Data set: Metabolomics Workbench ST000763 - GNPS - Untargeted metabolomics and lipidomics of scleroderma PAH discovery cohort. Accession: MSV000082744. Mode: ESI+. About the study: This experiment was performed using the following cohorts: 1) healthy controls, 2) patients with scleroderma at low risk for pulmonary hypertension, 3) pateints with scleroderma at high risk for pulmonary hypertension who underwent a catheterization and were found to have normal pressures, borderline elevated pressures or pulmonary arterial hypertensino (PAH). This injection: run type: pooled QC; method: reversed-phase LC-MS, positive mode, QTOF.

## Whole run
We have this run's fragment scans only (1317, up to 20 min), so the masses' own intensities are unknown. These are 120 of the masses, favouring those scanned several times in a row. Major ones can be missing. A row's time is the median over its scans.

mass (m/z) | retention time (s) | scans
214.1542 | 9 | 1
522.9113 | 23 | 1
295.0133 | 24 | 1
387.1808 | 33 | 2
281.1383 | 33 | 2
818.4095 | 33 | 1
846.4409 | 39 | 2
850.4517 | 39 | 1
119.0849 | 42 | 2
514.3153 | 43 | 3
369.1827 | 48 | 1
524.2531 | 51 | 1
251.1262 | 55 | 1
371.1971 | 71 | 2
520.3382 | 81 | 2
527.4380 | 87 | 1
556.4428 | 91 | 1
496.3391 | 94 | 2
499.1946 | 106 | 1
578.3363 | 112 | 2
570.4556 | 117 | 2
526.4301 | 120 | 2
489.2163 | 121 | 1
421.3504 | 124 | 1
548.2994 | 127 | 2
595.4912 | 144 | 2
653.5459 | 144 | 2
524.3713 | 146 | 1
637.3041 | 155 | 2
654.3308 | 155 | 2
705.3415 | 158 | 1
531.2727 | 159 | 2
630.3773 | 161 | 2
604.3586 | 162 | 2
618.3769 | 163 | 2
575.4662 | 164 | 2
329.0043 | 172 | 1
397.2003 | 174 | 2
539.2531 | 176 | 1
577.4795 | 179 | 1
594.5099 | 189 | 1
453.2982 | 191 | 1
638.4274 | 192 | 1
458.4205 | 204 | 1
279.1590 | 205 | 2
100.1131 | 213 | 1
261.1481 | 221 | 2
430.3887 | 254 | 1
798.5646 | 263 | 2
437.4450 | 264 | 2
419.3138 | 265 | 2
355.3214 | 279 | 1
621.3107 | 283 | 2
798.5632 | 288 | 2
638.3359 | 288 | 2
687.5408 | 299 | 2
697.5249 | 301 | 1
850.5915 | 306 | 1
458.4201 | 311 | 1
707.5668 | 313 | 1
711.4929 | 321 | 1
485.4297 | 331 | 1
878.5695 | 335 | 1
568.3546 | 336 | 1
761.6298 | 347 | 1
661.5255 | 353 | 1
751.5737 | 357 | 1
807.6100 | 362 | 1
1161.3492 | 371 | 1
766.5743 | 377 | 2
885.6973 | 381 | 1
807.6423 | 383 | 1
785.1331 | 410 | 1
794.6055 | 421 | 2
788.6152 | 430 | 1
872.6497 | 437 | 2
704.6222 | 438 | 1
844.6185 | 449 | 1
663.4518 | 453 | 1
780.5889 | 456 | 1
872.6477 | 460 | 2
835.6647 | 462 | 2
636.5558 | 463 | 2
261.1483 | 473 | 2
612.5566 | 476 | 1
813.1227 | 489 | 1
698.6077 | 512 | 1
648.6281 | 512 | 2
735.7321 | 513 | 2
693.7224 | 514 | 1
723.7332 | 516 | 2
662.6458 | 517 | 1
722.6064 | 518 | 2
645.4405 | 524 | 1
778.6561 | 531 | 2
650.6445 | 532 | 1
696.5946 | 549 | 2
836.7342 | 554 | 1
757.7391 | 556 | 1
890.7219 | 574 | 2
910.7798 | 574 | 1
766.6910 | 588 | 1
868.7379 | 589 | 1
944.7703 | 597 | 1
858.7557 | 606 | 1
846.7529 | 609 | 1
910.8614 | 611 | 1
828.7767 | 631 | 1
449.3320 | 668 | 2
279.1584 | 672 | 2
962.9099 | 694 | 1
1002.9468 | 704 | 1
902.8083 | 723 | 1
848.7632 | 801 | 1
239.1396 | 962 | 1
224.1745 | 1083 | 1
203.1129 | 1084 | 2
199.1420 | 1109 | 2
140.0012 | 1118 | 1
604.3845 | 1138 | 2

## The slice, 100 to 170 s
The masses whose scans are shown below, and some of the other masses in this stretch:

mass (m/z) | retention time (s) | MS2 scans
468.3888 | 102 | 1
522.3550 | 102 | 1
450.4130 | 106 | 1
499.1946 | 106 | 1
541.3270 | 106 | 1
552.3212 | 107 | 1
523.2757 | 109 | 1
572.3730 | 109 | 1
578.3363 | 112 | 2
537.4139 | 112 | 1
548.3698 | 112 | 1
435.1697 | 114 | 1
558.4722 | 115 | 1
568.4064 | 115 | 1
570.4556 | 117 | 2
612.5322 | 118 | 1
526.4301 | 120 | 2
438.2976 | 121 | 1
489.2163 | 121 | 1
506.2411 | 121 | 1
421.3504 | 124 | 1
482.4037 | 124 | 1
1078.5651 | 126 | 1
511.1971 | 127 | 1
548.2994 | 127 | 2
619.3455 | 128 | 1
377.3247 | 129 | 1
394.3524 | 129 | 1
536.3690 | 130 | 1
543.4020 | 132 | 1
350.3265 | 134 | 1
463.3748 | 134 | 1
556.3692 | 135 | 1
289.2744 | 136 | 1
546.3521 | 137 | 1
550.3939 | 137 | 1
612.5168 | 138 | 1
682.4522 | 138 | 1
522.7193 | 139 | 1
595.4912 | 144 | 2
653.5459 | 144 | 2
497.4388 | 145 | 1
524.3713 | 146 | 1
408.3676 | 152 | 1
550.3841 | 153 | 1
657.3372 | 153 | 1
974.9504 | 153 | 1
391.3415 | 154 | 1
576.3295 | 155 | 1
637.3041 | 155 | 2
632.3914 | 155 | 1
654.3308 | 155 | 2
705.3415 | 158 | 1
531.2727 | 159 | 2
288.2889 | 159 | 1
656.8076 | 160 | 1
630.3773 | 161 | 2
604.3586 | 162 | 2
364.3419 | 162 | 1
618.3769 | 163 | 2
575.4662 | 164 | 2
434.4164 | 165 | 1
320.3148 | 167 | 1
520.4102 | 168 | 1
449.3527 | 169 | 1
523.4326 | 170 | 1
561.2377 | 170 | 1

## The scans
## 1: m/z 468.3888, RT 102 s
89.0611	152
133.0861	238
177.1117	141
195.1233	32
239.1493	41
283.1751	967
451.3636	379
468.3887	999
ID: Ion C24H54NO7+, likely [M+NH4]+ of C24H50O7; structure open.
Possible structures for C24H50O7 [M+NH4]+ (probability): Hexaethylene glycol monododecyl ether, CCCCCCCCCCCCOCCOCCOCCOCCOCCOCCO 0.45; CCCCCCCCCCC(C)OCCOCCOCCOCCOCCOCCO (in silico) 0.04; CCCCCCCC(CCCC)OCCOCCOCCOCCOCCOCCO 0.03; something else 0.48

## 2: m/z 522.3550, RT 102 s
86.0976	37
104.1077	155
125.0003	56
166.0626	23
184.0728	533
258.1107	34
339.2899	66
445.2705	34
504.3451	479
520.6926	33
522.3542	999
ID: Fragments are those of a lysophosphatidylcholine. Mass fits LPC 18:1, C26H52NO7P, as [M+H]+. Double-bond position and branching are not determined.

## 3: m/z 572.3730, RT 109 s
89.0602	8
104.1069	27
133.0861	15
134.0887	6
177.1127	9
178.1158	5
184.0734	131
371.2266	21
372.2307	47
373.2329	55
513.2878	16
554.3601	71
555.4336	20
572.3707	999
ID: lysophosphatidylcholine; LPC 22:4; C30H54NO7P; [M+H]+. The chain is known only by its carbons and double bonds.

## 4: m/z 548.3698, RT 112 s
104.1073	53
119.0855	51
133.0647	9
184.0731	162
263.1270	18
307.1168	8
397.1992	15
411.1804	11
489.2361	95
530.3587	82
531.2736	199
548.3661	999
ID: Lipid: LPC 20:2 (C28H54NO7P, [M+H]+).

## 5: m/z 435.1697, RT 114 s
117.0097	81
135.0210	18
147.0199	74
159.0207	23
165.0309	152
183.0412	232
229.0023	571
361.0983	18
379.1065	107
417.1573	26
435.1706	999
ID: Ion C19H33O7P2+, likely [M+H]+ of C19H32O7P2; structure open.
Possible structures for C19H32O7P2 [M+H]+ (probability): CC(C)(C)c1ccc(OP2OCC(CO)(COP(O)O)CO2)c(C(C)(C)C)c1 (in silico) 0.20; something else 0.80

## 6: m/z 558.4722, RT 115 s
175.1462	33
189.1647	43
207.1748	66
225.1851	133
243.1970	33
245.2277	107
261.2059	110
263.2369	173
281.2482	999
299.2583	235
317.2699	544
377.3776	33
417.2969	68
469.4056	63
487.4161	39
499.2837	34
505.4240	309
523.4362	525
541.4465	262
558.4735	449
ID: Tentative composition C32H64NO6+.

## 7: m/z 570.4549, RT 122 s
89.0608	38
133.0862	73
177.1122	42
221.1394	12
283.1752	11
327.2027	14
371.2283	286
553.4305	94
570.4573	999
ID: Ion C29H64NO9+, likely [M+NH4]+ of C29H60O9; structure open.
Possible structures for C29H60O9 [M+NH4]+ (probability): CCCCCCCCCCCC(C)OCCOCCOCCOCCOCCOCCOCCOCCO 0.23; CCCCCCCCCCCCCOCCOCCOCCOCCOCCOCCOCCOCCO 0.06; CCCCCCC(CCCCCC)OCCOCCOCCOCCOCCOCCOCCOCCO (in silico) 0.03; something else 0.68

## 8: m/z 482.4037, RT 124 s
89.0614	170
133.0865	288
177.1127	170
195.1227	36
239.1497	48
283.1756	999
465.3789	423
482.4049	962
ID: Ion C25H56NO7+, likely [M+NH4]+ of C25H52O7; structure open.
Possible structures for C25H52O7 [M+NH4]+ (probability): CCCCCCCCCCCCCOCCOCCOCCOCCOCCOCCO 0.22; CCCCCCCCCCCC(C)OCCOCCOCCOCCOCCOCCO (in silico) 0.10; something else 0.68

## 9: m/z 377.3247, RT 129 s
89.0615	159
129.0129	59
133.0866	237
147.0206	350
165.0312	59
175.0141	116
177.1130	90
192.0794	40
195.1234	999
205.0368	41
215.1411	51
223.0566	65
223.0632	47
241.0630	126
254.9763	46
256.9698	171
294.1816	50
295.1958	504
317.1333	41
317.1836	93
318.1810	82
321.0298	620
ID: Tentatively 2-[2-[2-(2-tridecoxyethoxy)ethoxy]ethoxy]ethanol, CCCCCCCCCCCCCOCCOCCOCCOCCO or a related isomer (C21H44O5, [M+H]+).

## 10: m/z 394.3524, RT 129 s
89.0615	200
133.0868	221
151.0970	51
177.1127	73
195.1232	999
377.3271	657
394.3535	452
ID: Elutes with scan 9, and the two masses fit one molecule, C21H44O5, as [M+H]+ there and [M+NH4]+ here. The ion is then C21H48NO5+.
Possible structures for C21H44O5 [M+NH4]+ (probability): 2-[2-[2-(2-tridecoxyethoxy)ethoxy]ethoxy]ethanol, CCCCCCCCCCCCCOCCOCCOCCOCCO 0.26; 2-[2-[2-[2-(11-methyldodecoxy)ethoxy]ethoxy]ethoxy]ethanol, CC(C)CCCCCCCCCCOCCOCCOCCOCCO 0.03; something else 0.71

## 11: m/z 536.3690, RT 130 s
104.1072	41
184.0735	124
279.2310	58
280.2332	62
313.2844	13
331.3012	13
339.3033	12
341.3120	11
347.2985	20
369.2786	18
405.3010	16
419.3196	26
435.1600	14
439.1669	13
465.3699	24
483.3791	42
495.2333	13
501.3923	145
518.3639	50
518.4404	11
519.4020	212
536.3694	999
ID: Lipid: LPC 19:1 (C27H54NO7P, [M+H]+). The chain is known only by its carbons and double bonds.

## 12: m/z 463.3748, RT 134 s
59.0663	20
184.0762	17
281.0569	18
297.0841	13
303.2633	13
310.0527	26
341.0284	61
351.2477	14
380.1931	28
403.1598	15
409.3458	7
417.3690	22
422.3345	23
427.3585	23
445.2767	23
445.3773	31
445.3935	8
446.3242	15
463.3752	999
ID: Neutral losses: CH2O2 to 417.3690, 3 H2O to 409.3458. Formula: undetermined. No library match.

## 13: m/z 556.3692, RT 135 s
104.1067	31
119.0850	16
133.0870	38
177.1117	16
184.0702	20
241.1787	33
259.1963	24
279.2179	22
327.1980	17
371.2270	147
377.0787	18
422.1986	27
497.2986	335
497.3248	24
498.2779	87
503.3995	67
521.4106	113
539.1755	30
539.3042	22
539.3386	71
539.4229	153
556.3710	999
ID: Neutral losses: C3H9N to 497.2986. By mass alone: 133.0870 C6H13O3+, 104.1067 C5H14NO+. Formula: undetermined. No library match.

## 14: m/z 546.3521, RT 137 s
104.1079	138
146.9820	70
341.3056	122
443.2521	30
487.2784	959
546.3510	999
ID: [M+Na]+ of LPC 18:0, C26H54NO7P; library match, given at the level the spectrum supports.

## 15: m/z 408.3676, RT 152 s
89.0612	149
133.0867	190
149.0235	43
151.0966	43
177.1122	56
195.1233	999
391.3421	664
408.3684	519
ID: Neutral losses: NH3 to 391.3421. Tentatively 2-[2-[2-(2-tetradecoxyethoxy)ethoxy]ethoxy]ethanol, CCCCCCCCCCCCCCOCCOCCOCCOCCO or a related isomer (C22H46O5, [M+NH4]+). Class: Organooxygen compounds.

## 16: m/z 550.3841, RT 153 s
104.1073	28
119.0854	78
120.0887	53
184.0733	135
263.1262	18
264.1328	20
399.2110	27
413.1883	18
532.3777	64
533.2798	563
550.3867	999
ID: Composition C28H57NO7P+; not identified further.

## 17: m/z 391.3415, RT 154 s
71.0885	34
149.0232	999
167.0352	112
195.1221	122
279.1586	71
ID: Appears at about the same time as scan 15, and together they fit one molecule, C22H46O5, as [M+NH4]+ there and [M+H]+ here. The ion is then C22H47O5+.

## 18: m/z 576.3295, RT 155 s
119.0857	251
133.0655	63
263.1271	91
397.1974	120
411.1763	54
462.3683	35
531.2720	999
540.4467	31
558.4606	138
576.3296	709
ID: Neutral losses: C2H7N to 531.2720. By mass alone: 119.0857 C9H11+. Formula candidates: C28H51NO9P+ 0.31. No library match.

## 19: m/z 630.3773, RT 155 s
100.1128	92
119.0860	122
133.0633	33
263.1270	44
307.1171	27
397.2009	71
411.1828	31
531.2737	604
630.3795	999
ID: By mass alone: 119.0860 C9H11+, 100.1128 C6H14N+. Formula: undetermined. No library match.

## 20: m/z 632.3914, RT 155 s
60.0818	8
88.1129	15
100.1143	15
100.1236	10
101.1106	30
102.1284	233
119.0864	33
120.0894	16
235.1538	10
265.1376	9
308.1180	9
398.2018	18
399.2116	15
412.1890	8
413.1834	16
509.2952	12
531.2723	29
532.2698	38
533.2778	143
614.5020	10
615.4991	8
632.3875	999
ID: By mass alone: 119.0864 C9H11+, 102.1284 C6H16N+, 88.1129 C5H14N+. Formula: undetermined. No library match.

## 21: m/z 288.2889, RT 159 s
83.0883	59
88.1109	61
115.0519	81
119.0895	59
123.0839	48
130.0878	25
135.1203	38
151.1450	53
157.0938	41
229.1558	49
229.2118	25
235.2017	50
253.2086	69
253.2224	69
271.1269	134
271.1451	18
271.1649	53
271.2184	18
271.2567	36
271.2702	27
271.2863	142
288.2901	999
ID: Tentative composition C17H38NO2+.

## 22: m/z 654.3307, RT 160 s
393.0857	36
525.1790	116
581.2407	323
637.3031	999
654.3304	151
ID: Neutral losses: NH3 to 637.3031. Tentatively CC(C)(C)c1ccc(OP2(=O)OCC3(CO2)COP(=O)(Oc2ccc(C(C)(C)C)cc2C(C)(C)C)OC3)c(C(C)(C)C)c1 (C33H50O8P2, [M+NH4]+).
Possible structures for C33H50O8P2 [M+NH4]+ (probability): CC(C)(C)c1ccc(OP2(=O)OCC3(CO2)COP(=O)(Oc2ccc(C(C)(C)C)cc2C(C)(C)C)OC3)c(C(C)(C)C)c1 0.63; something else 0.37

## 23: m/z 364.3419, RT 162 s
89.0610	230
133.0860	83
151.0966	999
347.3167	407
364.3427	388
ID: Neutral losses: NH3 to 347.3167. [M+NH4]+ of C20H42O4; probably 2-[2-(2-tetradecoxyethoxy)ethoxy]ethanol, CCCCCCCCCCCCCCOCCOCCOCCO or a near isomer.

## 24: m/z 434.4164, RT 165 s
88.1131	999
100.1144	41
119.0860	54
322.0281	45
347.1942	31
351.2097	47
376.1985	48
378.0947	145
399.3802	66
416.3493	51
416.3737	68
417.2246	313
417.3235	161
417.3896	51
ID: By mass alone: 119.0860 C9H11+, 88.1131 C5H14N+. Formula: undetermined. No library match.

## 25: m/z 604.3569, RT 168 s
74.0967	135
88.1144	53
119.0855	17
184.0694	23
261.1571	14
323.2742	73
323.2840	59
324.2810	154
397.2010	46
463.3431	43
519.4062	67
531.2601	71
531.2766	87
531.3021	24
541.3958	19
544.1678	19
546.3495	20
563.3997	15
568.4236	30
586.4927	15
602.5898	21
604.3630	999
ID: By mass alone: 119.0855 C9H11+, 74.0967 C4H12N+. Formula: undetermined. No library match.

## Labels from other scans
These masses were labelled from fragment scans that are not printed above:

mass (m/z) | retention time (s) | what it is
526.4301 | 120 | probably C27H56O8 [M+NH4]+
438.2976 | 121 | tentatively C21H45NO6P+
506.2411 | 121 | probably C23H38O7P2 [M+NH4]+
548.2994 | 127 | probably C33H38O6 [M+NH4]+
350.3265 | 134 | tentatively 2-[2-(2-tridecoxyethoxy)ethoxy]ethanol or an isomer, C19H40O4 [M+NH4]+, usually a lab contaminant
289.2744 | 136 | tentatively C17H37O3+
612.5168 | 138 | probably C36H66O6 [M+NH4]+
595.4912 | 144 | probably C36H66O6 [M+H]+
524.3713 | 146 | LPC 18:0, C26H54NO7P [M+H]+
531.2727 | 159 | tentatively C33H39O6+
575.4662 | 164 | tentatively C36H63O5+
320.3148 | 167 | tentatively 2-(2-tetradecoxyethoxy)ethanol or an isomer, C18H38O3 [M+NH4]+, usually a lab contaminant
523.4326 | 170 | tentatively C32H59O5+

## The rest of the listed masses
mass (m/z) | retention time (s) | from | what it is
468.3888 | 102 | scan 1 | probably C24H50O7 [M+NH4]+, in a PEG-type series, so probably a contaminant
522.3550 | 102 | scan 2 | LPC 18:1, C26H52NO7P [M+H]+
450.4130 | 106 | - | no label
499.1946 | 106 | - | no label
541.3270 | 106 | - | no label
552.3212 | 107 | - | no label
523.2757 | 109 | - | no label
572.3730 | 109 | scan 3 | LPC 22:4, C30H54NO7P [M+H]+
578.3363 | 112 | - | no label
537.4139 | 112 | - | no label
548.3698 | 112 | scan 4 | LPC 20:2, C28H54NO7P [M+H]+
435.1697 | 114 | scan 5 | probably C19H32O7P2 [M+H]+
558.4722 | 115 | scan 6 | tentatively C32H64NO6+
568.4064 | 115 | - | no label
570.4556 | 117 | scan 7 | probably C29H60O9 [M+NH4]+
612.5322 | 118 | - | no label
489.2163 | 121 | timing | probably [M+H]+ of the molecule that gives 506.2411 (C23H38O7P2)
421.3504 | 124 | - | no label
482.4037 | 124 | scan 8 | probably C25H52O7 [M+NH4]+
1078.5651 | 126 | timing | probably [2M+NH4]+ of the molecule that gives 548.2994 (C33H38O6)
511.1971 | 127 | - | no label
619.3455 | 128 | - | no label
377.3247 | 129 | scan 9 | tentatively 2-[2-[2-(2-tridecoxyethoxy)ethoxy]ethoxy]ethanol or an isomer, C21H44O5 [M+H]+, usually a lab contaminant
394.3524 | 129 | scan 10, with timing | probably [M+NH4]+ of the molecule that gives 377.3247 (C21H44O5), usually a lab contaminant
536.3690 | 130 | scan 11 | LPC 19:1, C27H54NO7P [M+H]+
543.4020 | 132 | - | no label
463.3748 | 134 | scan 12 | no label
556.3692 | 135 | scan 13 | no label
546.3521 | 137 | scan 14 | putatively LPC 18:0, C26H54NO7P [M+Na]+
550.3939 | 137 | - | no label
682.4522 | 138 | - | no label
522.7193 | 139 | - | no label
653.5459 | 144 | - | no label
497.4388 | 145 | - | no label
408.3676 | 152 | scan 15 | tentatively 2-[2-[2-(2-tetradecoxyethoxy)ethoxy]ethoxy]ethanol or an isomer, C22H46O5 [M+NH4]+, usually a lab contaminant
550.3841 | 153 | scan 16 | probably C28H57NO7P+
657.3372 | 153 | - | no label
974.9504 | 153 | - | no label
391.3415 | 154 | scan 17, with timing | probably [M+H]+ of the molecule that gives 408.3676 (C22H46O5), usually a lab contaminant
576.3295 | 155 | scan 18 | no label
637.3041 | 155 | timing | probably [M+H]+ of the molecule that gives 654.3308 (C33H50O8P2), usually a lab contaminant
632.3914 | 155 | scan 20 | no label
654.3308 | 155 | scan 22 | tentatively CC(C)(C)c1ccc(OP2(=O)OCC3(CO2)COP(=O)(Oc2ccc(C(C)(C)C)cc2C(C)(C)C)OC3)c(C(C)(C)C)c1, C33H50O8P2 [M+NH4]+, usually a lab contaminant
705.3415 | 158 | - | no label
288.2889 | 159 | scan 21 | tentatively C17H38NO2+
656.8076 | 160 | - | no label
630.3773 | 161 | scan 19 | no label
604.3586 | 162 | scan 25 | no label
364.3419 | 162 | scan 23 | likely 2-[2-(2-tetradecoxyethoxy)ethoxy]ethanol or an isomer, C20H42O4 [M+NH4]+, usually a lab contaminant
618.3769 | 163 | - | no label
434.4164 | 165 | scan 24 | no label
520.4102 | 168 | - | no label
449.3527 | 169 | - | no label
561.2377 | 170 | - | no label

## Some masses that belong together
- At 121 s, 2 masses probably come from one molecule, C23H38O7P2: 506.2411 [M+NH4]+ and 489.2163 [M+H]+.
- At 127 s, 2 masses probably come from one molecule, C33H38O6: 548.2994 [M+NH4]+ and 1078.5651 [2M+NH4]+.
- At 129 s, 2 masses probably come from one molecule, tentatively 2-[2-[2-(2-tridecoxyethoxy)ethoxy]ethoxy]ethanol or an isomer (C21H44O5), usually a lab contaminant: 377.3247 [M+H]+ and 394.3524 [M+NH4]+.
- At 152 s, 2 masses probably come from one molecule, tentatively 2-[2-[2-(2-tetradecoxyethoxy)ethoxy]ethoxy]ethanol or an isomer (C22H46O5), usually a lab contaminant: 408.3676 [M+NH4]+ and 391.3415 [M+H]+.
- At 155 s, 2 masses probably come from one molecule, tentatively CC(C)(C)c1ccc(OP2(=O)OCC3(CO2)COP(=O)(Oc2ccc(C(C)(C)C)cc2C(C)(C)C)OC3)c(C(C)(C)C)c1 (C33H50O8P2), usually a lab contaminant: 654.3308 [M+NH4]+ and 637.3041 [M+H]+.